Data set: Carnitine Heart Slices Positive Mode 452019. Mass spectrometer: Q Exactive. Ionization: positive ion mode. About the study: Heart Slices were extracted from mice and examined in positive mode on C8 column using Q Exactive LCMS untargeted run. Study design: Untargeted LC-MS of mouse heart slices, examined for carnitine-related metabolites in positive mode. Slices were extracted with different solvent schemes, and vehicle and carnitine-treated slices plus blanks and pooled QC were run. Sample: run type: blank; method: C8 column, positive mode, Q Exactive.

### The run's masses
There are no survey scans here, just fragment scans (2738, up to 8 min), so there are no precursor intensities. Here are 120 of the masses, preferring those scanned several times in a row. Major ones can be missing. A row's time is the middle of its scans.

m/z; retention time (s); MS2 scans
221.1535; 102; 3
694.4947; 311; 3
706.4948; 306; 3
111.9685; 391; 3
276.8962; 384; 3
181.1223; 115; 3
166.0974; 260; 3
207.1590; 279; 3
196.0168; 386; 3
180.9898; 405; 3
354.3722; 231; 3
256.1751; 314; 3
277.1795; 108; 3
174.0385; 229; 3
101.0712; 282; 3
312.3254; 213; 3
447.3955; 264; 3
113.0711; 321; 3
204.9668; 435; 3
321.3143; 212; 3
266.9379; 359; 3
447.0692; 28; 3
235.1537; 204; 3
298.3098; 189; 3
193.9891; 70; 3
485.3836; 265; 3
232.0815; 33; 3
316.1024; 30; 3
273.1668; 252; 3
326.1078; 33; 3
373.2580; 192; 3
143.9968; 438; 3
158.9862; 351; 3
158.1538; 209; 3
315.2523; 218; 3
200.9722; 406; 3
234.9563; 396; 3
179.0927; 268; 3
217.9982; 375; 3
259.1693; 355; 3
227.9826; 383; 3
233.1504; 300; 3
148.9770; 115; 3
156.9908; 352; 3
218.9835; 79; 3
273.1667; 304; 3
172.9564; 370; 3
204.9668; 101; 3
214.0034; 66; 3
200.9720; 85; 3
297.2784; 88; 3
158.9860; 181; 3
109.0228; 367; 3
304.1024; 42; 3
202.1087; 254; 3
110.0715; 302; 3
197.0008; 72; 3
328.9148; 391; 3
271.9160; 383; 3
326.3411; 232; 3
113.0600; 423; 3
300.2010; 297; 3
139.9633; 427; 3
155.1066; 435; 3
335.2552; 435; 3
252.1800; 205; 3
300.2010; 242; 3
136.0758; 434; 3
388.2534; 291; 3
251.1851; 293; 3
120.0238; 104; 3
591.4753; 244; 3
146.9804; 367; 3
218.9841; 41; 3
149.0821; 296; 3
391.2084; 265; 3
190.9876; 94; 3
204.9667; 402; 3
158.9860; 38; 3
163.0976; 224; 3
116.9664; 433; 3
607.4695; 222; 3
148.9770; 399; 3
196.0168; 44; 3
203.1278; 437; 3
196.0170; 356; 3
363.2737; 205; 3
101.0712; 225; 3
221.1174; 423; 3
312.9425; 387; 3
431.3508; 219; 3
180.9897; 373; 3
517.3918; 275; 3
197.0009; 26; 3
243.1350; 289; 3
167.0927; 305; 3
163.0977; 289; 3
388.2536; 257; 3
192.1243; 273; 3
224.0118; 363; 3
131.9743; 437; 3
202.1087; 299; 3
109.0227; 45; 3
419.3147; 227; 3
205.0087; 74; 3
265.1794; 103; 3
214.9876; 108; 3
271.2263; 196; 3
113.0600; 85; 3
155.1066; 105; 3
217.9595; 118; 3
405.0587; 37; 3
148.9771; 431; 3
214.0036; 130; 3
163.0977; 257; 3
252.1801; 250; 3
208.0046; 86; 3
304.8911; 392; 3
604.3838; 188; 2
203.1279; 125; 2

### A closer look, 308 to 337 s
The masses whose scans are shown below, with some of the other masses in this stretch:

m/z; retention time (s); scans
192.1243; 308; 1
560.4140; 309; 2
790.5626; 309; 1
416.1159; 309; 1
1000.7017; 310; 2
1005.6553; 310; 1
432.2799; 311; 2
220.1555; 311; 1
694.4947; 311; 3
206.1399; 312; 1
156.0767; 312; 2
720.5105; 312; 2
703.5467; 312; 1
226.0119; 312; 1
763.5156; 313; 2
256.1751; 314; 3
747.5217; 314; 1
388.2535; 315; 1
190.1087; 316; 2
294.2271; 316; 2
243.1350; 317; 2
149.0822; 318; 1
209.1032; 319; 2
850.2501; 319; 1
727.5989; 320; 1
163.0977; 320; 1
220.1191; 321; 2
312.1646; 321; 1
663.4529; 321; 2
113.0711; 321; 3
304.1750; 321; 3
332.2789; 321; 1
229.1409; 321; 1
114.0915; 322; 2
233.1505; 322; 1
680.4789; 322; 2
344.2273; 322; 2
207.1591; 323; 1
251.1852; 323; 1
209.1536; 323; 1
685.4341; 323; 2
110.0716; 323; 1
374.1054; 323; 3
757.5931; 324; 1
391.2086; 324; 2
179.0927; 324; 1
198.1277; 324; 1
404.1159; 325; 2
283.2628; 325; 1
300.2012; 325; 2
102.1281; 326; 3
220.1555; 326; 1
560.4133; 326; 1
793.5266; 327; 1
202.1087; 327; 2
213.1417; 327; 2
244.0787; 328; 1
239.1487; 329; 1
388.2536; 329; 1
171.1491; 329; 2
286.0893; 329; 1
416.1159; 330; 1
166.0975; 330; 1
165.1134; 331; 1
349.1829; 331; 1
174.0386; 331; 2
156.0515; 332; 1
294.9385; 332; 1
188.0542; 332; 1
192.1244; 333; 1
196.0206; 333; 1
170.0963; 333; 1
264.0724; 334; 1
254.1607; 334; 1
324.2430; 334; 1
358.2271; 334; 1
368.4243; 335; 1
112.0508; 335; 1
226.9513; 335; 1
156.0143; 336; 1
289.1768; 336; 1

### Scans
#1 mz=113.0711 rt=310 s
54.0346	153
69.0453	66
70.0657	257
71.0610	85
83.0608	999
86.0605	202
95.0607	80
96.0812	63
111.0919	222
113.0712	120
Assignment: Ion C5H9N2O+, likely [M+H]+ of C5H8N2O; structure open. Confidence 0.73.
Peaks: 54.0346: C3H4N+ (loss of C2H5NO); 69.0453: C3H5N2+ (loss of C2H4O); 70.0657: C4H8N+ (loss of HNCO); 71.0610: C3H7N2+ (loss of C2H2O); 83.0608: C4H7N2+ (loss of CH2O); 86.0605: C4H8NO+ (loss of HCN); 95.0607: C5H7N2+ (loss of H2O); 113.0712: C5H9N2O+ (precursor)
Structure candidates for C5H8N2O [M+H]+, most likely first: 2H-pyrimidin-1-ylmethanol, OCN1C=CC=NC1: 0.05; 3-(2-oxoethylamino)propanenitrile, N#CCCNCC=O: 0.05; other: 0.90

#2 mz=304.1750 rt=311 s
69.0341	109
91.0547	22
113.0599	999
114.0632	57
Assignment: [M+NH4]+ of C14H22O6, probably C=C(C)C(=O)OCCOCCOCCOC(=O)C(=C)C. Confidence 0.75. Likely class: Carboxylic acids and derivatives.
Peaks: 69.0341: C4H5O+ (piece *C(=O)C(=C)C); 113.0599: C6H9O2+ (piece *CCOC(=O)C(=C)C)
Structure candidates for C14H22O6 [M+NH4]+, most likely first: C=C(C)C(=O)OCCOCCOCCOC(=O)C(=C)C: 0.75; other: 0.25

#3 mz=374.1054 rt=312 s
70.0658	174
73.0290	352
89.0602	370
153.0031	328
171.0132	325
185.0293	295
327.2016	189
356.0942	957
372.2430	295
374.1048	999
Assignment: Ion C13H21NNaO10+, likely [M+Na]+ of C13H21NO10; structure open. Confidence 0.88.
Peaks: 70.0658: C4H8N+; 73.0290: C3H5O2+; 89.0602: C4H9O2+; 185.0293: C4H9O8+ (loss of C9H12NNaO2); 356.0942: C13H19NNaO9+ (loss of H2O); 374.1048: C13H21NNaO10+ (precursor)
Structure candidates for C13H21NO10 [M+Na]+, most likely first: N-Acetyl-9-O-acetylneuraminic acid, CC(=O)NC1C(O)CC(O)(C(=O)O)OC1C(O)C(O)COC(C)=O: 0.10; CC(=O)NC1C(C(O)C(O)CO)OC(O)(C(=O)O)CC1(O)C(C)=O: 0.03; other: 0.87

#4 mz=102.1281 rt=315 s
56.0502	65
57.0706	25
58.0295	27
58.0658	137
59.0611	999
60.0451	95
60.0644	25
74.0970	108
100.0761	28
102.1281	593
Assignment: Composition C6H16N+; not identified further. Much of the strong signal is not assigned to this ion.

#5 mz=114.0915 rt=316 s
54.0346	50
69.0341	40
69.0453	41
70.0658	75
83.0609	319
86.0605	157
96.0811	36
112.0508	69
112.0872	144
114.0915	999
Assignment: Ion C6H12NO+, likely [M+H]+ of C6H11NO; structure open.

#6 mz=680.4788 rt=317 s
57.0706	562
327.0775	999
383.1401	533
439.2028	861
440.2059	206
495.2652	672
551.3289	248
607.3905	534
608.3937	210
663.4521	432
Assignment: [M+NH4]+ of C42H63O4P, probably Tris(2,4-di-tert-butylphenyl)phosphate, CC(C)(C)c1ccc(OP(=O)(Oc2ccc(C(C)(C)C)cc2C(C)(C)C)Oc2ccc(C(C)(C)C)cc2C(C)(C)C)c(C(C)(C)C)c1. Confidence 0.72. Likely class: Organic phosphoric acids and derivatives.
Peaks: 57.0706: C4H9+ (piece *C(C)(C)C); 327.0775: C18H16O4P+; 383.1401: C22H24O4P+; 439.2028: C26H32O4P+; 495.2652: C30H40O4P+ (loss of C12H27N); 551.3289: C34H48O4P+ (loss of C8H19N); 607.3905: C38H56O4P+ (loss of C4H11N); 663.4521: C42H64O4P+ (loss of NH3)
Structure candidates for C42H63O4P [M+NH4]+, most likely first: Tris(2,4-di-tert-butylphenyl)phosphate, CC(C)(C)c1ccc(OP(=O)(Oc2ccc(C(C)(C)C)cc2C(C)(C)C)Oc2ccc(C(C)(C)C)cc2C(C)(C)C)c(C(C)(C)C)c1: 0.72; other: 0.28

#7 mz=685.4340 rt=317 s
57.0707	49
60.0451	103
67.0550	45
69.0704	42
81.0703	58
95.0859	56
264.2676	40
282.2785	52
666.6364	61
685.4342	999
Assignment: Appears at about the same time as scan 6, and together they fit one molecule, C42H63O4P, as [M+NH4]+ there and [M+Na]+ here. The ion is then C42H63NaO4P+.
Peaks: 57.0707: C4H9+; 67.0550: C5H7+; 69.0704: C5H9+; 81.0703: C6H9+; 95.0859: C7H11+; 685.4342: C42H63NaO4P+ (precursor)

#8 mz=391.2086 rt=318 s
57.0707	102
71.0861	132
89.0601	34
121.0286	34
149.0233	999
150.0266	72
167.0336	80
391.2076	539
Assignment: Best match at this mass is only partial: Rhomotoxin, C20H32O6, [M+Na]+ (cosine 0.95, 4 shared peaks). Candidate ion formulas, none certain: C20H32NaO6+ 0.09. Fragments with one fitting formula: 71.0861 C5H11+.

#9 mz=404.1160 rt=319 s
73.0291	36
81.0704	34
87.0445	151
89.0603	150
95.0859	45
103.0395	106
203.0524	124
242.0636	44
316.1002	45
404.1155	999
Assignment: Candidate ion formulas, none certain: C14H23NNaO11+ 0.56; C20H22NO6S+ 0.44. The first would be C14H23NO11 as [M+Na]+. Under C14H23NNaO11+: fragments: 316.1002 C11H19NNaO8+, 242.0636 C8H13NNaO6+, 203.0524 C6H12NaO6+, 103.0395 C4H7O3+, 95.0859 C7H11+, 89.0603 C4H9O2+, 87.0445 C4H7O2+, 81.0704 C6H9+, 73.0291 C3H5O2+. Mass differences fit C6H10O5 to 242.0636.

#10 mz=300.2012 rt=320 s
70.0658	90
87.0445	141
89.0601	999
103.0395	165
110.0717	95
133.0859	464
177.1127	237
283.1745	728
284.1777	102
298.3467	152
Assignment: [M+NH4]+ of C12H26O7; best candidate, uncertain: Hexaethylene glycol, OCCOCCOCCOCCOCCOCCO. Confidence 0.58.
Peaks: 87.0445: C4H7O2+; 89.0601: C4H9O2+; 103.0395: C4H7O3+; 133.0859: C6H13O3+; 283.1745: C12H27O7+ (loss of NH3)
Structure candidates for C12H26O7 [M+NH4]+, most likely first: Hexaethylene glycol, OCCOCCOCCOCCOCCOCCO: 0.58; COC(COCCOCCOCC(OC)OC)OC: 0.03; other: 0.39

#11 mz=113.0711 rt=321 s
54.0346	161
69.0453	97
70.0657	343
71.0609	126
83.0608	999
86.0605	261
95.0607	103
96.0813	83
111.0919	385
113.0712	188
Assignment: Ion C5H9N2O+, likely [M+H]+ of C5H8N2O; structure open. Confidence 0.73.
Peaks: 54.0346: C3H4N+ (loss of C2H5NO); 69.0453: C3H5N2+ (loss of C2H4O); 70.0657: C4H8N+ (loss of HNCO); 71.0609: C3H7N2+ (loss of C2H2O); 83.0608: C4H7N2+ (loss of CH2O); 86.0605: C4H8NO+ (loss of HCN); 95.0607: C5H7N2+ (loss of H2O); 113.0712: C5H9N2O+ (precursor)
Structure candidates for C5H8N2O [M+H]+, most likely first: 2H-pyrimidin-1-ylmethanol, OCN1C=CC=NC1: 0.05; 3-(2-oxoethylamino)propanenitrile, N#CCCNCC=O: 0.05; other: 0.90

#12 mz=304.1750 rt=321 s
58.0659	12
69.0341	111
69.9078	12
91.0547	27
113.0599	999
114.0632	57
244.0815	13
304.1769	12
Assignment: [M+NH4]+ of C14H22O6, probably C=C(C)C(=O)OCCOCCOCCOC(=O)C(=C)C. Confidence 0.75. Likely class: Carboxylic acids and derivatives.
Peaks: 69.0341: C4H5O+ (piece *C(=O)C(=C)C); 113.0599: C6H9O2+ (piece *CCOC(=O)C(=C)C); 304.1769: C14H26NO6+ (precursor)
Structure candidates for C14H22O6 [M+NH4]+, most likely first: C=C(C)C(=O)OCCOCCOCCOC(=O)C(=C)C: 0.75; other: 0.25

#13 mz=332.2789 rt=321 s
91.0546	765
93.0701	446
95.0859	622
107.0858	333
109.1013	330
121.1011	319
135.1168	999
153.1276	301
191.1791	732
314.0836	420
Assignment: Ion C18H38NO4+, likely [M+NH4]+ of C18H34O4; structure open. Confidence 0.83.
Peaks: 91.0546: C7H7+; 93.0701: C7H9+; 95.0859: C7H11+; 107.0858: C8H11+; 109.1013: C8H13+; 121.1011: C9H13+; 135.1168: C10H15+; 153.1276: C10H17O+
Structure candidates for C18H34O4 [M+NH4]+, most likely first: CC(C)CC(C)(C#CC(C)(CC(C)C)OCCO)OCCO: 0.23; other: 0.77

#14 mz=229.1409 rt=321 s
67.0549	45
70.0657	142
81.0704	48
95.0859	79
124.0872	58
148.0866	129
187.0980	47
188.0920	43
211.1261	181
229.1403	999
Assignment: Fragments with one fitting formula: 148.0866 C8H10N3+, 124.0872 C6H10N3+.

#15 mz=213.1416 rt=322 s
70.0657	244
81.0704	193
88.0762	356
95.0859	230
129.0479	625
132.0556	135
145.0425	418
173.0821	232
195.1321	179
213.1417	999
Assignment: Mass differences fit H2O to 195.1321. Fragments with one fitting formula: 95.0859 C7H11+, 81.0704 C6H9+, 70.0657 C4H8N+. Commonly read as 70.0657 (proline immonium), though other structures fit.

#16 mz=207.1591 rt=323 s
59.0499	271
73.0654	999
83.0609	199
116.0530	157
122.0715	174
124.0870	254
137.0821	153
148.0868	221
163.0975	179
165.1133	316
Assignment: Tentative composition C10H23O4+. This spectrum alone may not be enough to confirm it.

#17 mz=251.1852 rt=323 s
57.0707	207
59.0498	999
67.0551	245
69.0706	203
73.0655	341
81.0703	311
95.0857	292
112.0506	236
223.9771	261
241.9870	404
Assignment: Fragments with one fitting formula: 112.0506 C4H6N3O+, 81.0703 C6H9+, 73.0655 C4H9O+, 69.0706 C5H9+, 59.0498 C3H7O+.

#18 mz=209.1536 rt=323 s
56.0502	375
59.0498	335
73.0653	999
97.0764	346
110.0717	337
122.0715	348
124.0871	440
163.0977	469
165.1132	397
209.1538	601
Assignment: Fragments with one fitting formula: 73.0653 C4H9O+, 59.0498 C3H7O+.

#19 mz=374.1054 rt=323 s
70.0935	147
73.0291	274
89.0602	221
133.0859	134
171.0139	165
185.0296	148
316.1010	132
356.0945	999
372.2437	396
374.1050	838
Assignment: Ion C13H21NNaO10+, likely [M+Na]+ of C13H21NO10; structure open. Confidence 0.88.
Peaks: 73.0291: C3H5O2+; 89.0602: C4H9O2+; 133.0859: C6H13O3+; 185.0296: C4H9O8+ (loss of C9H12NNaO2); 316.1010: C11H19NNaO8+ (loss of C2H2O2); 356.0945: C13H19NNaO9+ (loss of H2O); 374.1050: C13H21NNaO10+ (precursor)
Structure candidates for C13H21NO10 [M+Na]+, most likely first: N-Acetyl-9-O-acetylneuraminic acid, CC(=O)NC1C(O)CC(O)(C(=O)O)OC1C(O)C(O)COC(C)=O: 0.10; CC(=O)NC1C(C(O)C(O)CO)OC(O)(C(=O)O)CC1(O)C(C)=O: 0.03; other: 0.87

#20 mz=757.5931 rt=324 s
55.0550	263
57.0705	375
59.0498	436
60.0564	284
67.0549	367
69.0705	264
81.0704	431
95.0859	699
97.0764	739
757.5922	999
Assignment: Candidate ion formulas, none certain: C42H81N2O9+ 0.53. Under C42H81N2O9+: assigned ions: 97.0764 C5H9N2+, 95.0859 C7H11+, 81.0704 C6H9+, 69.0705 C5H9+, 67.0549 C5H7+, 59.0498 C3H7O+, 57.0705 C4H9+, 55.0550 C4H7+.

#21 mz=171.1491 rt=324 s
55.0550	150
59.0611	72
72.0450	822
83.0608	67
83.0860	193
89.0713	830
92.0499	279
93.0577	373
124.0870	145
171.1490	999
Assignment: Ion C9H19N2O+, likely [M+H]+ of C9H18N2O; structure open. Confidence 0.88.
Peaks: 55.0550: C4H7+ (loss of C5H12N2O); 59.0611: C2H7N2+ (loss of C7H12O); 72.0450: C3H6NO+ (loss of C6H13N); 83.0608: C4H7N2+ (loss of C5H12O); 83.0860: C6H11+ (loss of C3H8N2O); 89.0713: C3H9N2O+ (loss of C6H10); 92.0499: C6H6N+; 93.0577: C6H7N+•
Structure candidates for C9H18N2O [M+H]+, most likely first: 3-Cyclohexyl-1,1-dimethylurea, CN(C)C(=O)NC1CCCCC1: 0.35; other: 0.65

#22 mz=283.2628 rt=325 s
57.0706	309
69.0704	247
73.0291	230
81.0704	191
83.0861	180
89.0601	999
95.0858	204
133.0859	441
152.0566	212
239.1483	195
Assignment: Ion C18H35O2+, likely [M+H]+ of C18H34O2; structure open. Confidence 0.88.
Peaks: 57.0706: C4H9+; 69.0704: C5H9+; 73.0291: C3H5O2+; 81.0704: C6H9+; 83.0861: C6H11+; 95.0858: C7H11+ (loss of C11H24O2)

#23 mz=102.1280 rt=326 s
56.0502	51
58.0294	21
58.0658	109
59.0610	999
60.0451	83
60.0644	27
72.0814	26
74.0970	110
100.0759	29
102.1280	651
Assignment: Composition C6H16N+; not identified further. Much of the strong signal is not assigned to this ion.

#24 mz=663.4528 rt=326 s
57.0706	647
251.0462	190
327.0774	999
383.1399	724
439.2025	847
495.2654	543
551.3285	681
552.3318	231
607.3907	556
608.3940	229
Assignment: Comes out with scan 6, and together they fit one molecule, C42H63O4P, as [M+NH4]+ there and [M+H]+ here. C42H63O4P, [M+H]+: Tris(2,4-di-tert-butylphenyl)phosphate or an isomer (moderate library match). CC(C)(C)c1cc(C(C)(C)C)ccc1OP(=O)(Oc1ccc(C(C)(C)C)cc1C(C)(C)C)Oc1ccc(C(C)(C)C)cc1C(C)(C)C. Belongs to Organic acids and derivatives / Organic phosphoric acids and derivatives.
Peaks: 327.0774: C18H16O4P+; 383.1399: C22H24O4P+; 439.2025: C26H32O4P+; 495.2654: C30H40O4P+ (loss of C12H24); 551.3285: C34H48O4P+ (loss of C8H16); 607.3907: C38H56O4P+ (loss of C4H8)

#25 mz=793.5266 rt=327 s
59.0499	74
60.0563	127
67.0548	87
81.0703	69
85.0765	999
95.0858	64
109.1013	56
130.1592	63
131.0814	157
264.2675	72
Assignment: Fragments with one fitting formula: 131.0814 C5H11N2O2+, 130.1592 C8H20N+, 109.1013 C8H13+, 95.0858 C7H11+, 85.0765 C4H9N2+, 81.0703 C6H9+, 67.0548 C5H7+, 59.0499 C3H7O+.

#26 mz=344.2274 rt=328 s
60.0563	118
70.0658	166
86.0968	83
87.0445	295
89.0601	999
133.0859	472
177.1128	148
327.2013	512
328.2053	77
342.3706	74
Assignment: [M+NH4]+ of C14H30O8: heptaethylene glycol, OCCOCCOCCOCCOCCOCCOCCO, or an isomer much like it. Confidence 0.94. Likely class: Organooxygen compounds.
Peaks: 87.0445: C4H7O2+; 89.0601: C4H9O2+; 133.0859: C6H13O3+; 177.1128: C8H17O4+; 327.2013: C14H31O8+ (loss of NH3)
Structure candidates for C14H30O8 [M+NH4]+, most likely first: heptaethylene glycol, OCCOCCOCCOCCOCCOCCOCCO: 0.46; other: 0.54

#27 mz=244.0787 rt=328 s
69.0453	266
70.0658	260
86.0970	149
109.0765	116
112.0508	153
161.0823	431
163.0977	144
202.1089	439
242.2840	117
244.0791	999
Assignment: Fragments with one fitting formula: 163.0977 C8H11N4+, 161.0823 C8H9N4+, 86.0970 C5H12N+, 70.0658 C4H8N+. Commonly read as 86.0970 (leucine or isoleucine immonium), 70.0658 (proline immonium), though other structures fit.

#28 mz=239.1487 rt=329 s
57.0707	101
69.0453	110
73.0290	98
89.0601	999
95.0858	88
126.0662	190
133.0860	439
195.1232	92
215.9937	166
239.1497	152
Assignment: [M+H]+ of C10H22O6, probably pentaethylene glycol, OCCOCCOCCOCCOCCO. Confidence 0.84.
Peaks: 57.0707: C4H9+ (loss of C6H14O6); 73.0290: C3H5O2+; 89.0601: C4H9O2+ (piece *CCOCCO); 95.0858: C7H11+; 133.0860: C6H13O3+ (piece *CCOCCOCCO); 195.1232: C8H19O5+ (loss of C2H4O); 239.1497: C10H23O6+ (precursor)
Structure candidates for C10H22O6 [M+H]+, most likely first: pentaethylene glycol, OCCOCCOCCOCCOCCO: 0.84; other: 0.16

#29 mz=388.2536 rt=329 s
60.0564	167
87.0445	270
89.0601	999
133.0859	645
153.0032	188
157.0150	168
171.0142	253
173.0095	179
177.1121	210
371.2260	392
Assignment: [M+NH4]+ of C16H34O9, probably Octaethylene glycol, OCCOCCOCCOCCOCCOCCOCCOCCO. Confidence 0.83.
Peaks: 87.0445: C4H7O2+; 89.0601: C4H9O2+ (piece *CCOCCO); 133.0859: C6H13O3+ (piece *CCOCCOCCO); 177.1121: C8H17O4+ (piece *CCOCCOCCOCCO)
Structure candidates for C16H34O9 [M+NH4]+, most likely first: Octaethylene glycol, OCCOCCOCCOCCOCCOCCOCCOCCO: 0.83; other: 0.17

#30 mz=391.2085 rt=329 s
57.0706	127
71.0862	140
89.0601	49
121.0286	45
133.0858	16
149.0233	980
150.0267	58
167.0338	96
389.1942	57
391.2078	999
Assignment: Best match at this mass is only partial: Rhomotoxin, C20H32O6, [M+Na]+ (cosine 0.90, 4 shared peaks). Candidate ion formulas, none certain: C20H32NaO6+ 0.27. Fragments with one fitting formula: 71.0862 C5H11+.

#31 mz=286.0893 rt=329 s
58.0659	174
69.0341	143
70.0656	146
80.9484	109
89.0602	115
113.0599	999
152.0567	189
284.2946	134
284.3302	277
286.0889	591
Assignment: Candidate ion formulas, none certain: C16H16NO2S+ 0.40. Fragments with one fitting formula: 113.0599 C6H9O2+, 89.0602 C4H9O2+, 70.0656 C4H8N+, 69.0341 C4H5O+.

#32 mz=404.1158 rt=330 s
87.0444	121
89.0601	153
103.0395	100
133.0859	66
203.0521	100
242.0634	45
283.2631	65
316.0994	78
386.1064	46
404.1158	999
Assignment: Best formula C14H23NO11 as [M+Na]+; not identified further.
Peaks: 87.0444: C4H7O2+; 89.0601: C4H9O2+; 103.0395: C4H7O3+; 133.0859: C6H13O3+; 203.0521: C6H12NaO6+; 242.0634: C8H13NNaO6+ (loss of C6H10O5); 386.1064: C14H21NNaO10+ (loss of H2O); 404.1158: C14H23NNaO11+ (precursor)

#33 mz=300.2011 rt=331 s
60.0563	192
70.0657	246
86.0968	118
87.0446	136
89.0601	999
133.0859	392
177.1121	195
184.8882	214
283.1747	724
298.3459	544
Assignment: Tentative composition C12H30NO7+. A better scan would help confirm this. Confidence 0.84.
Peaks: 87.0446: C4H7O2+; 89.0601: C4H9O2+; 133.0859: C6H13O3+; 283.1747: C12H27O7+ (loss of NH3)

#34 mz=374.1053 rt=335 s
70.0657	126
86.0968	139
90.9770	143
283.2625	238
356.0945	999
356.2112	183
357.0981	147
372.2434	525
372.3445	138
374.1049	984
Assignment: Tentative composition C13H21NNaO10+. A better scan would help confirm this.

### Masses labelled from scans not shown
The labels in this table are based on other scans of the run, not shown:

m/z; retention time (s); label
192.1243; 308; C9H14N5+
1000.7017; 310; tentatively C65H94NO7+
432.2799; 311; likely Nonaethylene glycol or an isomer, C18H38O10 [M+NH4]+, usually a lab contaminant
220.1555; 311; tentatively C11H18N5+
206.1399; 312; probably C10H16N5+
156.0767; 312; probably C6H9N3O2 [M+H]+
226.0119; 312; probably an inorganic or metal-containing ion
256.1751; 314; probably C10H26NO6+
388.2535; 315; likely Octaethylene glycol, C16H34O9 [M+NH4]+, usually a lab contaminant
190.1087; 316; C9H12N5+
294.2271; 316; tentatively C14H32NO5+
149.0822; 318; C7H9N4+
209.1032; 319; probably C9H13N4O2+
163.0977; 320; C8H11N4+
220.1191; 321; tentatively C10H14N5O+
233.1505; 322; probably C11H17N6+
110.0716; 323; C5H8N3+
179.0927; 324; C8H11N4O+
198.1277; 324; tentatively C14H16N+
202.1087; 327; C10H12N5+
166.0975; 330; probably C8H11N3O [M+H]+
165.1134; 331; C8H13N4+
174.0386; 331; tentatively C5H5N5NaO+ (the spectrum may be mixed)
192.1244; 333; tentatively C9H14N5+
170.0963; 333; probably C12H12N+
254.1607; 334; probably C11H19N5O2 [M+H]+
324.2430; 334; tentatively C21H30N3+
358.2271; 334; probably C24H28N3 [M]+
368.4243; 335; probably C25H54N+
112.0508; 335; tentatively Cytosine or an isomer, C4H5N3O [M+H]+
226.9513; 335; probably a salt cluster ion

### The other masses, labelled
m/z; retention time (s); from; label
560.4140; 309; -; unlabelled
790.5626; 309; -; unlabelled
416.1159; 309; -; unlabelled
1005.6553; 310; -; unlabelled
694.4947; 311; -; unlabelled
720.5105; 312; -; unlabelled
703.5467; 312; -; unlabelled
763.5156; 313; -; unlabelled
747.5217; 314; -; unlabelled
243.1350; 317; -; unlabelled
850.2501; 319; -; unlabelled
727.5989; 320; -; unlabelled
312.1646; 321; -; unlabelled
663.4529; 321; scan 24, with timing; probably [M+H]+ of the molecule that gives 680.4789 (likely Tris(2,4-di-tert-butylphenyl)phosphate), usually a lab contaminant
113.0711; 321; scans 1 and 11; probably C5H8N2O [M+H]+
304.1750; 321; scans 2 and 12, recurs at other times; likely C=C(C)C(=O)OCCOCCOCCOC(=O)C(=C)C, C14H22O6 [M+NH4]+, usually a lab contaminant (perhaps background, or a peak's tail)
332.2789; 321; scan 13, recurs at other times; probably C18H34O4 [M+NH4]+ (perhaps background, or a peak's tail)
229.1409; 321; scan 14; unlabelled
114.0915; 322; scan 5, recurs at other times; probably C6H11NO [M+H]+ (perhaps background, or a peak's tail)
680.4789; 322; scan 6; likely Tris(2,4-di-tert-butylphenyl)phosphate, C42H63O4P [M+NH4]+, usually a lab contaminant
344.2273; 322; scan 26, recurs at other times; heptaethylene glycol or an isomer, C14H30O8 [M+NH4]+, usually a lab contaminant (perhaps background, or a peak's tail)
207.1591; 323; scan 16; tentatively C10H23O4+
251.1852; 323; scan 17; unlabelled
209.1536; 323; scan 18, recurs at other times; unlabelled (perhaps background, or a peak's tail)
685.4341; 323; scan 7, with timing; probably [M+Na]+ of the molecule that gives 680.4789 (likely Tris(2,4-di-tert-butylphenyl)phosphate), usually a lab contaminant
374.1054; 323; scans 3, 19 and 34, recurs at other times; probably C13H21NO10 [M+Na]+ (perhaps background, or a peak's tail)
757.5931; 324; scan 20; unlabelled
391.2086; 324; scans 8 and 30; unlabelled
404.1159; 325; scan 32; probably C14H23NO11 [M+Na]+
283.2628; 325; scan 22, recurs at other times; probably C18H34O2 [M+H]+ (perhaps background, or a peak's tail)
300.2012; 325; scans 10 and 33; tentatively Hexaethylene glycol, C12H26O7 [M+NH4]+, usually a lab contaminant
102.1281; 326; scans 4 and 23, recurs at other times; probably C6H16N+ (the spectrum may be mixed) (perhaps background, or a peak's tail)
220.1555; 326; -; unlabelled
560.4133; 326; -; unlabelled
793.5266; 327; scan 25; unlabelled
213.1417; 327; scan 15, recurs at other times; unlabelled (perhaps background, or a peak's tail)
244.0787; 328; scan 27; unlabelled
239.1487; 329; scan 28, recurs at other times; likely pentaethylene glycol, C10H22O6 [M+H]+, usually a lab contaminant (perhaps background, or a peak's tail)
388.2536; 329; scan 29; likely Octaethylene glycol, C16H34O9 [M+NH4]+, usually a lab contaminant
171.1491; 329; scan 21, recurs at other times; probably C9H18N2O [M+H]+ (perhaps background, or a peak's tail)
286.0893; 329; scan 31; unlabelled
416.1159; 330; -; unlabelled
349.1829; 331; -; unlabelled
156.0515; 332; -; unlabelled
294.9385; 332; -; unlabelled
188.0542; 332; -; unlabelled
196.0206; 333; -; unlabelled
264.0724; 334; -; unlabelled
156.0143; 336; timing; probably [M+2Na-H]+ of the molecule that gives 112.0508 (tentatively Cytosine or an isomer)
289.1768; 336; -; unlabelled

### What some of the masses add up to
- At 322 s, 3 masses probably come from one molecule, likely Tris(2,4-di-tert-butylphenyl)phosphate (C42H63O4P), usually a lab contaminant: 680.4789 [M+NH4]+, 663.4529 [M+H]+ and 685.4341 [M+Na]+.
- At 335 s, 2 masses probably come from one molecule, tentatively Cytosine or an isomer (C4H5N3O): 112.0508 [M+H]+ and 156.0143 [M+2Na-H]+.